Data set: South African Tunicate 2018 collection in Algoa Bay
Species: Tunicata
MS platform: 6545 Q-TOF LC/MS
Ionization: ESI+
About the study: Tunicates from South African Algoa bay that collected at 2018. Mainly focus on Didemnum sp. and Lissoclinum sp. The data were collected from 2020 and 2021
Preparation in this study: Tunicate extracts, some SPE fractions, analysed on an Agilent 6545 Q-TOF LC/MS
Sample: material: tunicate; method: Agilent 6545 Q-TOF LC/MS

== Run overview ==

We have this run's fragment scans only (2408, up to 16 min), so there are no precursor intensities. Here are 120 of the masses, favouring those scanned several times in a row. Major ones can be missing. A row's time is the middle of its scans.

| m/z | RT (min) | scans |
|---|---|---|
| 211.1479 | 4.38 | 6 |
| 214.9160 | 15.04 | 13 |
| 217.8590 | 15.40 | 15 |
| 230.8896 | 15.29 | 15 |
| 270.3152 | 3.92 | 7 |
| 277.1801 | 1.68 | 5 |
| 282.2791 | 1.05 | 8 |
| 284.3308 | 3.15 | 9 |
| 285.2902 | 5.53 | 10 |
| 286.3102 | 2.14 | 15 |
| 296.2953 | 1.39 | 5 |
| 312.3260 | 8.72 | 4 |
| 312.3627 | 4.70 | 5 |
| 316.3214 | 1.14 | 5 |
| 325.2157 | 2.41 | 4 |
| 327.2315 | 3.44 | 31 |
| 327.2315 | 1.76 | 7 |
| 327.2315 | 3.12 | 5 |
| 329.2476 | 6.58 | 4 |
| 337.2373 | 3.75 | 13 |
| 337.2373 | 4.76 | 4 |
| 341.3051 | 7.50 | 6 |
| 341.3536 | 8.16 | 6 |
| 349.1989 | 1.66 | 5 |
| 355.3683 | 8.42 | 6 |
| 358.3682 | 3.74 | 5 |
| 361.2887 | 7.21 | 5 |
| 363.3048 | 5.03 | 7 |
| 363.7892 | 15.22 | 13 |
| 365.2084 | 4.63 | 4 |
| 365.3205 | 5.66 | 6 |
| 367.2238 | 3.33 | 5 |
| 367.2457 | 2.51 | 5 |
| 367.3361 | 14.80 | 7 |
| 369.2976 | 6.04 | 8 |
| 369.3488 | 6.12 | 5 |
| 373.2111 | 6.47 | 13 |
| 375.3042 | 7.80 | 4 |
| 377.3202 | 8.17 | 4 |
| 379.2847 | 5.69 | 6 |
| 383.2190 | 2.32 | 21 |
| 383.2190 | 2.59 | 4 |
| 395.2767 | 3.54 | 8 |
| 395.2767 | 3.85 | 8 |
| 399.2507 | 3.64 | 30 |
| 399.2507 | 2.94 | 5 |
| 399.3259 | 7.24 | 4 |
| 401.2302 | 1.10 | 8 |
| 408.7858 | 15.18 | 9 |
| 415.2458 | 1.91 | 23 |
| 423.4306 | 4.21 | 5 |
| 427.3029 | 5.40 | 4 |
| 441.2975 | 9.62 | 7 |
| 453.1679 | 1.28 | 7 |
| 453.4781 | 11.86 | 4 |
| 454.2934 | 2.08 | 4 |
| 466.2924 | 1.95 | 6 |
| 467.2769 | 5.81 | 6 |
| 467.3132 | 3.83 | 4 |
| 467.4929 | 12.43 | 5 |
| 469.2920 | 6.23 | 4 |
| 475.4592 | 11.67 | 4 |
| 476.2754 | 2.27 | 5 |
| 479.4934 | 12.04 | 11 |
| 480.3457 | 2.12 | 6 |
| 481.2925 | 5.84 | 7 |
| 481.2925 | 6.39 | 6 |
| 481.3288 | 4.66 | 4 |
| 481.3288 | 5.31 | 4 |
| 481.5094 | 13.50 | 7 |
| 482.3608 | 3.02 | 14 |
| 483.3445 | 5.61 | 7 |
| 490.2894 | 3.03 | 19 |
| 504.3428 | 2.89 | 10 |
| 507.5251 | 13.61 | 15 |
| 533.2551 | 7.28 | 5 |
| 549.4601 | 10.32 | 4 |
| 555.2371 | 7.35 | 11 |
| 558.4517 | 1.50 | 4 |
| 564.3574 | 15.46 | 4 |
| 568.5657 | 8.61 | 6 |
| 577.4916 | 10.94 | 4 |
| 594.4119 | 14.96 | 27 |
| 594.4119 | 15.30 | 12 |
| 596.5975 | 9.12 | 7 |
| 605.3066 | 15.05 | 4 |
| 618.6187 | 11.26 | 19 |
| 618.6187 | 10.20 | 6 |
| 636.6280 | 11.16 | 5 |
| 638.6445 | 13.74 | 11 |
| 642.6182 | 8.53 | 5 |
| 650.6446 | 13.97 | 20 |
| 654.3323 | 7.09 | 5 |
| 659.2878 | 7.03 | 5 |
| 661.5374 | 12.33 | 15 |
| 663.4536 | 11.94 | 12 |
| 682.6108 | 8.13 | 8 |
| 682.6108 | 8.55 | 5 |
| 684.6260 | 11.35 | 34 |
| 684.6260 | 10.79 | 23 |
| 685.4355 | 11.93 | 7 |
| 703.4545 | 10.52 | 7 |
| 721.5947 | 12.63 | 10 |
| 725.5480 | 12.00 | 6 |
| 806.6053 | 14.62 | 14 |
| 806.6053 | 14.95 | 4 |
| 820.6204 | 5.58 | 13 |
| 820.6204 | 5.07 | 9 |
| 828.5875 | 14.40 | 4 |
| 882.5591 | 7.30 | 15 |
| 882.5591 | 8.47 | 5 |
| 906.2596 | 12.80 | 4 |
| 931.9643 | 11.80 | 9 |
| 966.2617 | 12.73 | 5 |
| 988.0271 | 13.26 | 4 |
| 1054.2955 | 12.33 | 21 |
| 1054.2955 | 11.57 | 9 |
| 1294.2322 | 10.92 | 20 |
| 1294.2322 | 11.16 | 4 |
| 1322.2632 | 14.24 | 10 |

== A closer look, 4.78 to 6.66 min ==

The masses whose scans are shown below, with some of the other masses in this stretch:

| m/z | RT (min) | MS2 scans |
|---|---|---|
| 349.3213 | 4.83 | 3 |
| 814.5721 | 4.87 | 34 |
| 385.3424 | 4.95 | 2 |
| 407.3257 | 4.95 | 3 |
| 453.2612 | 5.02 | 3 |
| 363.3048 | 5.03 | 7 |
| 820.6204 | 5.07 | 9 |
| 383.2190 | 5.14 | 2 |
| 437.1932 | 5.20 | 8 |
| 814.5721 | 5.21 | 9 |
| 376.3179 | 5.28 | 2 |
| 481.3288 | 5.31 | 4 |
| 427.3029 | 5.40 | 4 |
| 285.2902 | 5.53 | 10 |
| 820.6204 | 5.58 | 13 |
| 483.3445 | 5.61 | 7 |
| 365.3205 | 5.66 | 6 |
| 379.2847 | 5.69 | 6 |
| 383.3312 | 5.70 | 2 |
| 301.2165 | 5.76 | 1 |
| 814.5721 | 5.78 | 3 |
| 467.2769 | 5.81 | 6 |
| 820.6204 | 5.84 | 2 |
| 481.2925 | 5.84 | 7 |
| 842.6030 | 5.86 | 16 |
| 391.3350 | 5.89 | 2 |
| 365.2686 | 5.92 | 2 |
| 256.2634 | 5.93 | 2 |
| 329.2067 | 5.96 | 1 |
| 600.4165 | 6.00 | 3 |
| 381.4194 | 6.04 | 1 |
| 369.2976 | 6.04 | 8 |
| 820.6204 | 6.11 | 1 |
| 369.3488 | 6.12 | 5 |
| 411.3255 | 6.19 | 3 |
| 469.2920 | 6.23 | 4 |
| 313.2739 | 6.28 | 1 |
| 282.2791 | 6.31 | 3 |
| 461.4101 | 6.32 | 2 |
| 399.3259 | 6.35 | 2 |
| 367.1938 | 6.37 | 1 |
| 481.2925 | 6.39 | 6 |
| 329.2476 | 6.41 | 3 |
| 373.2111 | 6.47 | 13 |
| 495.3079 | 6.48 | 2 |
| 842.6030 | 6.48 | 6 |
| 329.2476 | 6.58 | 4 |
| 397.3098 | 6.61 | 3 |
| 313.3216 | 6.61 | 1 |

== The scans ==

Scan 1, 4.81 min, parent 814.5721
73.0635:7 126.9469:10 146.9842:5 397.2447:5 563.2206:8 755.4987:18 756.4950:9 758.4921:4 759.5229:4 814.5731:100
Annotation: Likely formula C46H82NO7P ([M+Na]+, ion C46H82NNaO7P+).
Peak assignments:
  814.5731: C46H82NNaO7P+ precursor
  756.4950: C42H72NNaO7P+ (C4H10 lost)
  755.4987: C43H73NaO7P+ (C3H9N lost)
  146.9842: C4H4O4P+

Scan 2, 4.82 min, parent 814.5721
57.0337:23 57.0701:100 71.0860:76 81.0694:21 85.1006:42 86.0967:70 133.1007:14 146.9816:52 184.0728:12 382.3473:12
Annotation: A weak lead: PC O-38:6, C46H82NO7P, [M+Na]+.
Peak assignments:
  382.3473: C27H44N+
  146.9816: C2H5NaO4P+
  133.1007: C10H13+
  86.0967: C5H12N+
  85.1006: C6H13+
  81.0694: C6H9+
  71.0860: C5H11+
  57.0701: C4H9+
  57.0337: C3H5O+

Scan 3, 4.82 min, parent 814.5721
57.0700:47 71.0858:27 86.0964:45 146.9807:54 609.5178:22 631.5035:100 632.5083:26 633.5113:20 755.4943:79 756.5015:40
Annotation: Likely formula C46H82NO7P ([M+Na]+, ion C46H82NNaO7P+). Likely class: Glycerophospholipids.
Peak assignments:
  755.4943: C43H73NaO7P+ (C3H9N lost)
  146.9807: C2H5NaO4P+
  86.0964: C5H12N+
  71.0858: C5H11+
  57.0700: C4H9+

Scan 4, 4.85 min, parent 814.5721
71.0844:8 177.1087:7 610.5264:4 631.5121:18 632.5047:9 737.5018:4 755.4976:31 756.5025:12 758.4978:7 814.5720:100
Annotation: Likely formula C46H82NO7P ([M+Na]+, ion C46H82NNaO7P+).
Peak assignments:
  814.5720: C46H82NNaO7P+ precursor
  755.4976: C43H73NaO7P+ (C3H9N lost)
  610.5264: C35H74NNaO3P+

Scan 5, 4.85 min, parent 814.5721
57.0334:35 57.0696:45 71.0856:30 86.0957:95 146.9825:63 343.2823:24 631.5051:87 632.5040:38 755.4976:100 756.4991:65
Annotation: Likely formula C46H82NO7P ([M+Na]+, ion C46H82NNaO7P+).
Peak assignments:
  755.4976: C43H73NaO7P+ (C3H9N lost)
  343.2823: C20H39O4+
  146.9825: C2H5NaO4P+
  86.0957: C5H12N+
  71.0856: C5H11+
  57.0696: C4H9+
  57.0334: C3H5O+

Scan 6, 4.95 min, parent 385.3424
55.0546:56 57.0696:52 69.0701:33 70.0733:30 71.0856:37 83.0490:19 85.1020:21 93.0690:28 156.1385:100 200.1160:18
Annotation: Ion formula probably C22H45N2O3+. A better scan would help confirm this.
Peak assignments:
  156.1385: C9H18NO+
  93.0690: C7H9+
  85.1020: C6H13+
  83.0490: C5H7O+
  71.0856: C5H11+
  69.0701: C5H9+
  57.0696: C4H9+
  55.0546: C4H7+

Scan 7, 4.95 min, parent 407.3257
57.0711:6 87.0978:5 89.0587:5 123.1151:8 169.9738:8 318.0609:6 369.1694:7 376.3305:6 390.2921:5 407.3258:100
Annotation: The ion is C22H44N2NaO3+. Another ion of the same compound would help confirm this.

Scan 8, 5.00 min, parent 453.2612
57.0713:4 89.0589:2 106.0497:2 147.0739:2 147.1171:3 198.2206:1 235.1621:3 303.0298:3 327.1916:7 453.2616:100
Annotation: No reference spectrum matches. No confident formula. Low-mass fragments fit 147.1171 C11H15+, 106.0497 C3H8NO3+, 89.0589 C4H9O2+. Commonly read as 89.0589 (polyethylene glycol unit), though other structures fit.

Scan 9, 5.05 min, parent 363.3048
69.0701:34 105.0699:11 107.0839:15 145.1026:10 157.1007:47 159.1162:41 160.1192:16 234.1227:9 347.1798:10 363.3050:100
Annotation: Ion formula probably C27H39+. A better scan would help confirm this.
Peak assignments:
  363.3050: C27H39+ precursor
  159.1162: C12H15+
  157.1007: C12H13+
  105.0699: C8H9+
  69.0701: C5H9+

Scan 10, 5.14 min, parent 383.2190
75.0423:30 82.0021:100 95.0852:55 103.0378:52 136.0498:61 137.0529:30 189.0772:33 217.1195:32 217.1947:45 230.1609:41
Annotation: Ion formula probably C22H32NaO4+.
Peak assignments:
  217.1947: C16H25+
  217.1195: C12H18NaO2+
  95.0852: C7H11+

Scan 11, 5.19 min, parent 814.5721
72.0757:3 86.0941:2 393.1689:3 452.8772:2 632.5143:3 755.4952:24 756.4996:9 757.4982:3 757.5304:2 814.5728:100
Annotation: Probably PC O-38:6, C46H82NO7P, as [M+Na]+.
Peak assignments:
  814.5728: C46H82NNaO7P+ precursor
  755.4952: C43H73NaO7P+ (C3H9N lost)

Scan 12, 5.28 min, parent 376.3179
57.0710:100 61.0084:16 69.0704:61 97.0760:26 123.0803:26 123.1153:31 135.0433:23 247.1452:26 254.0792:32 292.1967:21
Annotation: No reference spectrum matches. No confident formula. Low-mass fragments fit 97.0760 C5H9N2+, 69.0704 C5H9+.

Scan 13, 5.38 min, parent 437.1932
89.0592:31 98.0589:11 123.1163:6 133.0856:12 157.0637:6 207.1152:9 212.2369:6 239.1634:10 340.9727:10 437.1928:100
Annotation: Ion formula probably C24H30NaO6+.
Peak assignments:
  437.1928: C24H30NaO6+ precursor
  239.1634: C14H23O3+
  157.0637: C11H9O+
  123.1163: C9H15+

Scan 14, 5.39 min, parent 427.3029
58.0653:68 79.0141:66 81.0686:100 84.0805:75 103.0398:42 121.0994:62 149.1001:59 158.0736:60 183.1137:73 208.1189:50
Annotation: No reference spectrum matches. No confident formula. Low-mass fragments fit 103.0398 C4H7O3+, 84.0805 C5H10N+, 58.0653 C3H8N+. Commonly read as 84.0805 (lysine or pipecolate immonium), though other structures fit.

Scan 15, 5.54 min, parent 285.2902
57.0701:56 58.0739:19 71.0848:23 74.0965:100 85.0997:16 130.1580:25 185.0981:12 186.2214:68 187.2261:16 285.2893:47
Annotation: The ion is C17H37N2O+. A better scan would help confirm this.
Peak assignments:
  285.2893: C17H37N2O+ precursor
  186.2214: C12H28N+ (C5H9NO lost)
  130.1580: C8H20N+
  74.0965: C4H12N+
  71.0848: C5H11+
  57.0701: C4H9+

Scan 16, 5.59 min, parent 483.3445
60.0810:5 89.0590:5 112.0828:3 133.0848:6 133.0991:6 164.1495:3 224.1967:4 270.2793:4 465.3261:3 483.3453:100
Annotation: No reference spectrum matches. No confident formula. Low-mass fragments fit 89.0590 C4H9O2+, 60.0810 C3H10N+. Commonly read as 89.0590 (polyethylene glycol unit), though other structures fit.

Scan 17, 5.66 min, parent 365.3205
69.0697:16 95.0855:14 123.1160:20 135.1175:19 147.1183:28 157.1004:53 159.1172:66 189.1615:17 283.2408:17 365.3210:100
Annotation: Ion formula probably C27H41+.
Peak assignments:
  365.3210: C27H41+ precursor
  283.2408: C21H31+ (C6H10 lost)
  159.1172: C12H15+
  157.1004: C12H13+
  135.1175: C10H15+
  123.1160: C9H15+
  95.0855: C7H11+
  69.0697: C5H9+

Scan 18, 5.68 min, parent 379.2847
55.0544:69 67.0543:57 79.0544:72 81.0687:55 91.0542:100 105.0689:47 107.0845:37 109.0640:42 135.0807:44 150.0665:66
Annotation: Likely formula C23H38O4 ([M+H]+, ion C23H39O4+).
Peak assignments:
  150.0665: C9H10O2+•
  135.0807: C9H11O+
  109.0640: C7H9O+
  107.0845: C8H11+
  105.0689: C8H9+
  91.0542: C7H7+
  79.0544: C6H7+
  67.0543: C5H7+
  55.0544: C4H7+

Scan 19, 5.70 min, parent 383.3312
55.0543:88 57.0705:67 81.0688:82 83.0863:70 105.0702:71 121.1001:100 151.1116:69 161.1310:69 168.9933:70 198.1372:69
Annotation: The ion is C27H43O+.

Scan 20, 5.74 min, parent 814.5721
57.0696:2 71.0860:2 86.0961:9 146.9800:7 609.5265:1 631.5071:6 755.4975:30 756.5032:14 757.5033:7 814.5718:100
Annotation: Probably PC O-38:6, C46H82NO7P, as [M+Na]+.
Peak assignments:
  814.5718: C46H82NNaO7P+ precursor
  755.4975: C43H73NaO7P+ (C3H9N lost)
  86.0961: C5H12N+
  71.0860: C5H11+
  57.0696: C4H9+

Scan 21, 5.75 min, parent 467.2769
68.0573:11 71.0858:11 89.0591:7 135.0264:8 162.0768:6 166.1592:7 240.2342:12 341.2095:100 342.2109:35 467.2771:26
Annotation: [M+H]+ of C25H34N6O3; best candidate, uncertain: Acetildenafil, CCCc1nn(C)c2c(=O)nc(-c3cc(C(=O)CN4CCN(CC)CC4)ccc3OCC)[nH]c12. A better scan would help confirm this.
Candidates for C25H34N6O3 [M+H]+, with the chance of each:
  Acetildenafil, CCCc1nn(C)c2c(=O)nc(-c3cc(C(=O)CN4CCN(CC)CC4)ccc3OCC)[nH]c12: 0.66
  something else: 0.34
Peak assignments:
  467.2771: C25H35N6O3+ precursor
  166.1592: C11H20N+
  162.0768: C7H8N5+
  71.0858: C5H11+

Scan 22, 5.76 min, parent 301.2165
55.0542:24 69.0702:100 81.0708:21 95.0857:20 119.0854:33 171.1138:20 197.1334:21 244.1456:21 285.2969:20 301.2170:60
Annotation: The ion is C20H29O2+.
Peak assignments:
  301.2170: C20H29O2+ precursor
  244.1456: C16H20O2+•
  197.1334: C15H17+
  119.0854: C9H11+
  95.0857: C7H11+
  81.0708: C6H9+
  69.0702: C5H9+
  55.0542: C4H7+

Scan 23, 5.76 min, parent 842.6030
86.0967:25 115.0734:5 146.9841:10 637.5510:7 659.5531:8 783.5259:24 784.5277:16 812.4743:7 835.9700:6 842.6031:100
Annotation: Probably PC O-40:6, C48H86NO7P, as [M+Na]+.
Peak assignments:
  842.6031: C48H86NNaO7P+ precursor
  784.5277: C44H76NNaO7P+ (C4H10 lost)
  783.5259: C45H77NaO7P+ (C3H9N lost)
  146.9841: C4H4O4P+
  86.0967: C5H12N+

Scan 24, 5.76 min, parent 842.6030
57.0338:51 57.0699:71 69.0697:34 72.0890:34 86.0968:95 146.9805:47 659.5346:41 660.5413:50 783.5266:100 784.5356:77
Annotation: Ion formula probably C48H86NNaO7P+.
Peak assignments:
  784.5356: C45H78NaO7P+•
  783.5266: C45H77NaO7P+ (C3H9N lost)
  86.0968: C5H12N+
  69.0697: C5H9+
  57.0699: C4H9+
  57.0338: C3H5O+

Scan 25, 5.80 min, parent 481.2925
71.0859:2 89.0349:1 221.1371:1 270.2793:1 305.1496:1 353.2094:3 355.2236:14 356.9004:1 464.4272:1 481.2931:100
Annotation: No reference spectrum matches. No confident formula. Low-mass fragments fit 71.0859 C5H11+.

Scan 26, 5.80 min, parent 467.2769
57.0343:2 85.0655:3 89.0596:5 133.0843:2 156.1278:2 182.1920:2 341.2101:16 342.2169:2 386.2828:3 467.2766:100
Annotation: [M+H]+ of C25H34N6O3; best candidate, uncertain: Acetildenafil, CCCc1nn(C)c2c(=O)nc(-c3cc(C(=O)CN4CCN(CC)CC4)ccc3OCC)[nH]c12. A better scan would help confirm this.
Candidates for C25H34N6O3 [M+H]+, with the chance of each:
  Acetildenafil, CCCc1nn(C)c2c(=O)nc(-c3cc(C(=O)CN4CCN(CC)CC4)ccc3OCC)[nH]c12: 0.66
  something else: 0.34
Peak assignments:
  467.2766: C25H35N6O3+ precursor
  342.2169: C20H28N3O2+
  85.0655: C5H9O+
  57.0343: C3H5O+

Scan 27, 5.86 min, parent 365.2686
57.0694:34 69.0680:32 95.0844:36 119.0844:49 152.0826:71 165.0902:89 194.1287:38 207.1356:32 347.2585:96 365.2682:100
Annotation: The ion is C22H37O4+.

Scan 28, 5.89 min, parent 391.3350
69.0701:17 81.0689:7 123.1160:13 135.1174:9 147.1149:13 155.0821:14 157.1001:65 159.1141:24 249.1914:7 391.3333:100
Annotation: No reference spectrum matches. No confident formula. Low-mass fragments fit 135.1174 C10H15+, 123.1160 C9H15+, 69.0701 C5H9+.

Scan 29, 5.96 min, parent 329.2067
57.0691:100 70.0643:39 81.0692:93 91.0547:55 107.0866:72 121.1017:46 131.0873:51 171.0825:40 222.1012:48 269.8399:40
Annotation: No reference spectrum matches. No confident formula. Low-mass fragments fit 121.1017 C9H13+, 91.0547 C7H7+, 81.0692 C6H9+, 70.0643 C4H8N+, 57.0691 C4H9+. Commonly read as 91.0547 (benzyl or tropylium), 70.0643 (proline immonium), though other structures fit.

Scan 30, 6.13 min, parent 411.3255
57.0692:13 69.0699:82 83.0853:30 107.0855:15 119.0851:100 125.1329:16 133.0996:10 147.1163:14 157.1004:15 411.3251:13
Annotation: Likely formula C28H42O2 ([M+H]+, ion C28H43O2+).
Candidates for C28H42O2 [M+H]+, with the chance of each:
  CC(C)C(C)C=CC(C)C1CCC2=C3C(=O)C=C4CC(O)CCC4(C)C3CCC21C: 0.05
  cyathisterone, CC(C)C(C)C=CC(C)C1CCC2C3=CC(=O)C4CC(=O)CCC4(C)C3CCC21C: 0.03
  CC(C)C(C)C=CC(C)C1CCC2C3=CC=C4CC(O)CCC4(C)C3C(=O)CC21C: 0.03
  something else: 0.89
Peak assignments:
  411.3251: C28H43O2+ precursor
  157.1004: C12H13+
  147.1163: C11H15+
  125.1329: C9H17+
  119.0851: C9H11+
  107.0855: C8H11+
  83.0853: C6H11+
  69.0699: C5H9+
  57.0692: C4H9+

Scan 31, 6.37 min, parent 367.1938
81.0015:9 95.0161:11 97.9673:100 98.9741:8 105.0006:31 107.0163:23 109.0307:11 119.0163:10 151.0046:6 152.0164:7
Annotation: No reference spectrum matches. Ranked ion formulas (unconfirmed): C20H31O4S+ 0.20.

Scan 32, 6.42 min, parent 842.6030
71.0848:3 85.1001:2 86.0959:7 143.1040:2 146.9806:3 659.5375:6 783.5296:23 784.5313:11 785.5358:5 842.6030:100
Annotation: Likely formula C48H86NO7P ([M+Na]+, ion C48H86NNaO7P+).
Peak assignments:
  842.6030: C48H86NNaO7P+ precursor
  783.5296: C45H77NaO7P+ (C3H9N lost)
  86.0959: C5H12N+
  71.0848: C5H11+

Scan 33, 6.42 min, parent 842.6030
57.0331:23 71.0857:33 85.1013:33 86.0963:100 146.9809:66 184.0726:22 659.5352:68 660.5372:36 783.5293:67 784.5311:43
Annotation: Likely formula C48H86NO7P ([M+Na]+, ion C48H86NNaO7P+).
Peak assignments:
  783.5293: C45H77NaO7P+ (C3H9N lost)
  146.9809: C2H5NaO4P+
  86.0963: C5H12N+
  85.1013: C6H13+
  71.0857: C5H11+
  57.0331: C3H5O+

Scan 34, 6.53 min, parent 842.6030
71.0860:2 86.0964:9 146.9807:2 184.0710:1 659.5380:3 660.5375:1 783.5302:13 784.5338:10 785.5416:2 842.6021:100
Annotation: Likely formula C48H86NO7P ([M+Na]+, ion C48H86NNaO7P+).
Peak assignments:
  842.6021: C48H86NNaO7P+ precursor
  785.5416: C45H79NaO7P+ (C3H7N lost)
  784.5338: C45H78NaO7P+•
  783.5302: C45H77NaO7P+ (C3H9N lost)
  146.9807: C2H5NaO4P+
  86.0964: C5H12N+
  71.0860: C5H11+

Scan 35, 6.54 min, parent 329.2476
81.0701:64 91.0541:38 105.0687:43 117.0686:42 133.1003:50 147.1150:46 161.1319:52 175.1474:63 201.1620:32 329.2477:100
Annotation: The ion is C22H33O2+.
Peak assignments:
  329.2477: C22H33O2+ precursor
  175.1474: C13H19+
  161.1319: C12H17+
  133.1003: C10H13+
  91.0541: C7H7+
  81.0701: C6H9+

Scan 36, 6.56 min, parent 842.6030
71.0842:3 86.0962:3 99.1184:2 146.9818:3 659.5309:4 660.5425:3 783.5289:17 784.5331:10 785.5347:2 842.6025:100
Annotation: Likely formula C48H86NO7P ([M+Na]+, ion C48H86NNaO7P+).
Peak assignments:
  842.6025: C48H86NNaO7P+ precursor
  784.5331: C45H78NaO7P+•
  783.5289: C45H77NaO7P+ (C3H9N lost)
  660.5425: C39H76NNaO3P+
  146.9818: C2H5NaO4P+
  86.0962: C5H12N+

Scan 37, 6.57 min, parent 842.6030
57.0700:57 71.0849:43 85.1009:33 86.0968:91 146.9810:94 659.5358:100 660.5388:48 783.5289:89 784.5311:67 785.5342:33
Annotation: Likely formula C48H86NO7P ([M+Na]+, ion C48H86NNaO7P+).
Peak assignments:
  783.5289: C45H77NaO7P+ (C3H9N lost)
  146.9810: C2H5NaO4P+
  86.0968: C5H12N+
  85.1009: C6H13+
  71.0849: C5H11+
  57.0700: C4H9+

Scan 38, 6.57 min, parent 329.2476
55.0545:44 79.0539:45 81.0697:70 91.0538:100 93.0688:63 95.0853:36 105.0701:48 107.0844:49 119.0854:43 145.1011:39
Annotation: The ion is C22H33O2+.
Peak assignments:
  145.1011: C11H13+
  119.0854: C9H11+
  105.0701: C8H9+
  95.0853: C7H11+
  91.0538: C7H7+
  81.0697: C6H9+
  79.0539: C6H7+
  55.0545: C4H7+

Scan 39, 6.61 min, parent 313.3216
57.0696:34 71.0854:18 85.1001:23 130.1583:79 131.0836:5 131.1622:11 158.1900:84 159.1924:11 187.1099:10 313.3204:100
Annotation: Likely formula C19H40N2O ([M+H]+, ion C19H41N2O+).
Candidates for C19H40N2O [M+H]+, with the chance of each:
  1-decyl-3-octylurea, CCCCCCCCCCNC(=O)NCCCCCCCC: 0.50
  something else: 0.50
Peak assignments:
  313.3204: C19H41N2O+ precursor
  158.1900: C10H24N+
  130.1583: C8H20N+
  71.0854: C5H11+
  57.0696: C4H9+

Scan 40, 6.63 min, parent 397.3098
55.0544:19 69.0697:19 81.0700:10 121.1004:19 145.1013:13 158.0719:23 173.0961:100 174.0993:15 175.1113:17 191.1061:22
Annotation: The ion is C27H41O2+.
Peak assignments:
  191.1061: C12H15O2+
  175.1113: C12H15O+
  173.0961: C12H13O+
  158.0719: C11H10O+•
  145.1013: C11H13+
  121.1004: C9H13+
  81.0700: C6H9+
  69.0697: C5H9+
  55.0544: C4H7+

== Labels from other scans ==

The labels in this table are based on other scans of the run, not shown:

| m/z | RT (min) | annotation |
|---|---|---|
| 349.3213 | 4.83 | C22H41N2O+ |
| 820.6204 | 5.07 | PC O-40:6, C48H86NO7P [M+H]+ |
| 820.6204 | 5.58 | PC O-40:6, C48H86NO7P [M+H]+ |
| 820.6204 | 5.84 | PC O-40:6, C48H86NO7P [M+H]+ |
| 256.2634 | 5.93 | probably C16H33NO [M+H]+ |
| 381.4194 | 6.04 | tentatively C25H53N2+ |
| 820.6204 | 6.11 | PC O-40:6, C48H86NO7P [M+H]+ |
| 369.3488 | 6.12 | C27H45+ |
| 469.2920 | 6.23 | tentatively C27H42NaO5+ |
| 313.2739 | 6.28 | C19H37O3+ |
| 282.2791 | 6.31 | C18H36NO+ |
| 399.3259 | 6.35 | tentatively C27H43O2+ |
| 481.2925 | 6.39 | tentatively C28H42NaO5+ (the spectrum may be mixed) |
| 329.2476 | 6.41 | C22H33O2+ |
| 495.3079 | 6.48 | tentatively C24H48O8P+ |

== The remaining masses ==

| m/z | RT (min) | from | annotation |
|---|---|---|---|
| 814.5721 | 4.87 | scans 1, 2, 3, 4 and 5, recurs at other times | tentatively PC O-38:6, C46H82NO7P [M+Na]+ (perhaps background, or a peak's tail) |
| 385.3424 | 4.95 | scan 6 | tentatively C22H45N2O3+ |
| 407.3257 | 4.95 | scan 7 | probably C22H44N2NaO3+ |
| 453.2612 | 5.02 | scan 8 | not assigned |
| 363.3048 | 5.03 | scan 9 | tentatively C27H39+ |
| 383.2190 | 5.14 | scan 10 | tentatively C22H32NaO4+ |
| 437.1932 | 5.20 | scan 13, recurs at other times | tentatively C24H30NaO6+ (perhaps background, or a peak's tail) |
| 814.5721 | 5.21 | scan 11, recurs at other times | likely PC O-38:6, C46H82NO7P [M+Na]+ (perhaps background, or a peak's tail) |
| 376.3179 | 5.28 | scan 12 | not assigned |
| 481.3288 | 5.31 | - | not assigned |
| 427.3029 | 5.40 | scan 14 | not assigned |
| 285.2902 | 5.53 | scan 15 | probably C17H37N2O+ |
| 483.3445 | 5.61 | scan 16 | not assigned |
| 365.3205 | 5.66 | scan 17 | tentatively C27H41+ |
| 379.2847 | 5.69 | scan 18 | probably C23H38O4 [M+H]+ |
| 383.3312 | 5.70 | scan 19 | probably C27H43O+ |
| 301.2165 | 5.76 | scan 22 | C20H29O2+ |
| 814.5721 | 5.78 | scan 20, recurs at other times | likely PC O-38:6, C46H82NO7P [M+Na]+ (perhaps background, or a peak's tail) |
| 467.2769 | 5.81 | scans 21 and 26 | tentatively Acetildenafil, C25H34N6O3 [M+H]+ |
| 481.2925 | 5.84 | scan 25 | not assigned |
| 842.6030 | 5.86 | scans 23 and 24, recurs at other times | likely PC O-40:6, C48H86NO7P [M+Na]+ (perhaps background, or a peak's tail) |
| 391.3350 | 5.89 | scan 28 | not assigned |
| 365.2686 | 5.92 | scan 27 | probably C22H37O4+ |
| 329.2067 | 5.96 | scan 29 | not assigned |
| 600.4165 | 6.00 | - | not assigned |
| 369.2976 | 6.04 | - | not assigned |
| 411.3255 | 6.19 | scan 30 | probably C28H42O2 [M+H]+ |
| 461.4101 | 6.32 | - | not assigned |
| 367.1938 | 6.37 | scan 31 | not assigned |
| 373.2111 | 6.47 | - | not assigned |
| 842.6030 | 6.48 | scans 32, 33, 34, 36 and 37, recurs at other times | probably C48H86NO7P [M+Na]+ (perhaps background, or a peak's tail) |
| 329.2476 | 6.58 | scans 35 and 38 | C22H33O2+ |
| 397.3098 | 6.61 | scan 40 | C27H41O2+ |
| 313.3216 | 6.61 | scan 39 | probably C19H40N2O [M+H]+ |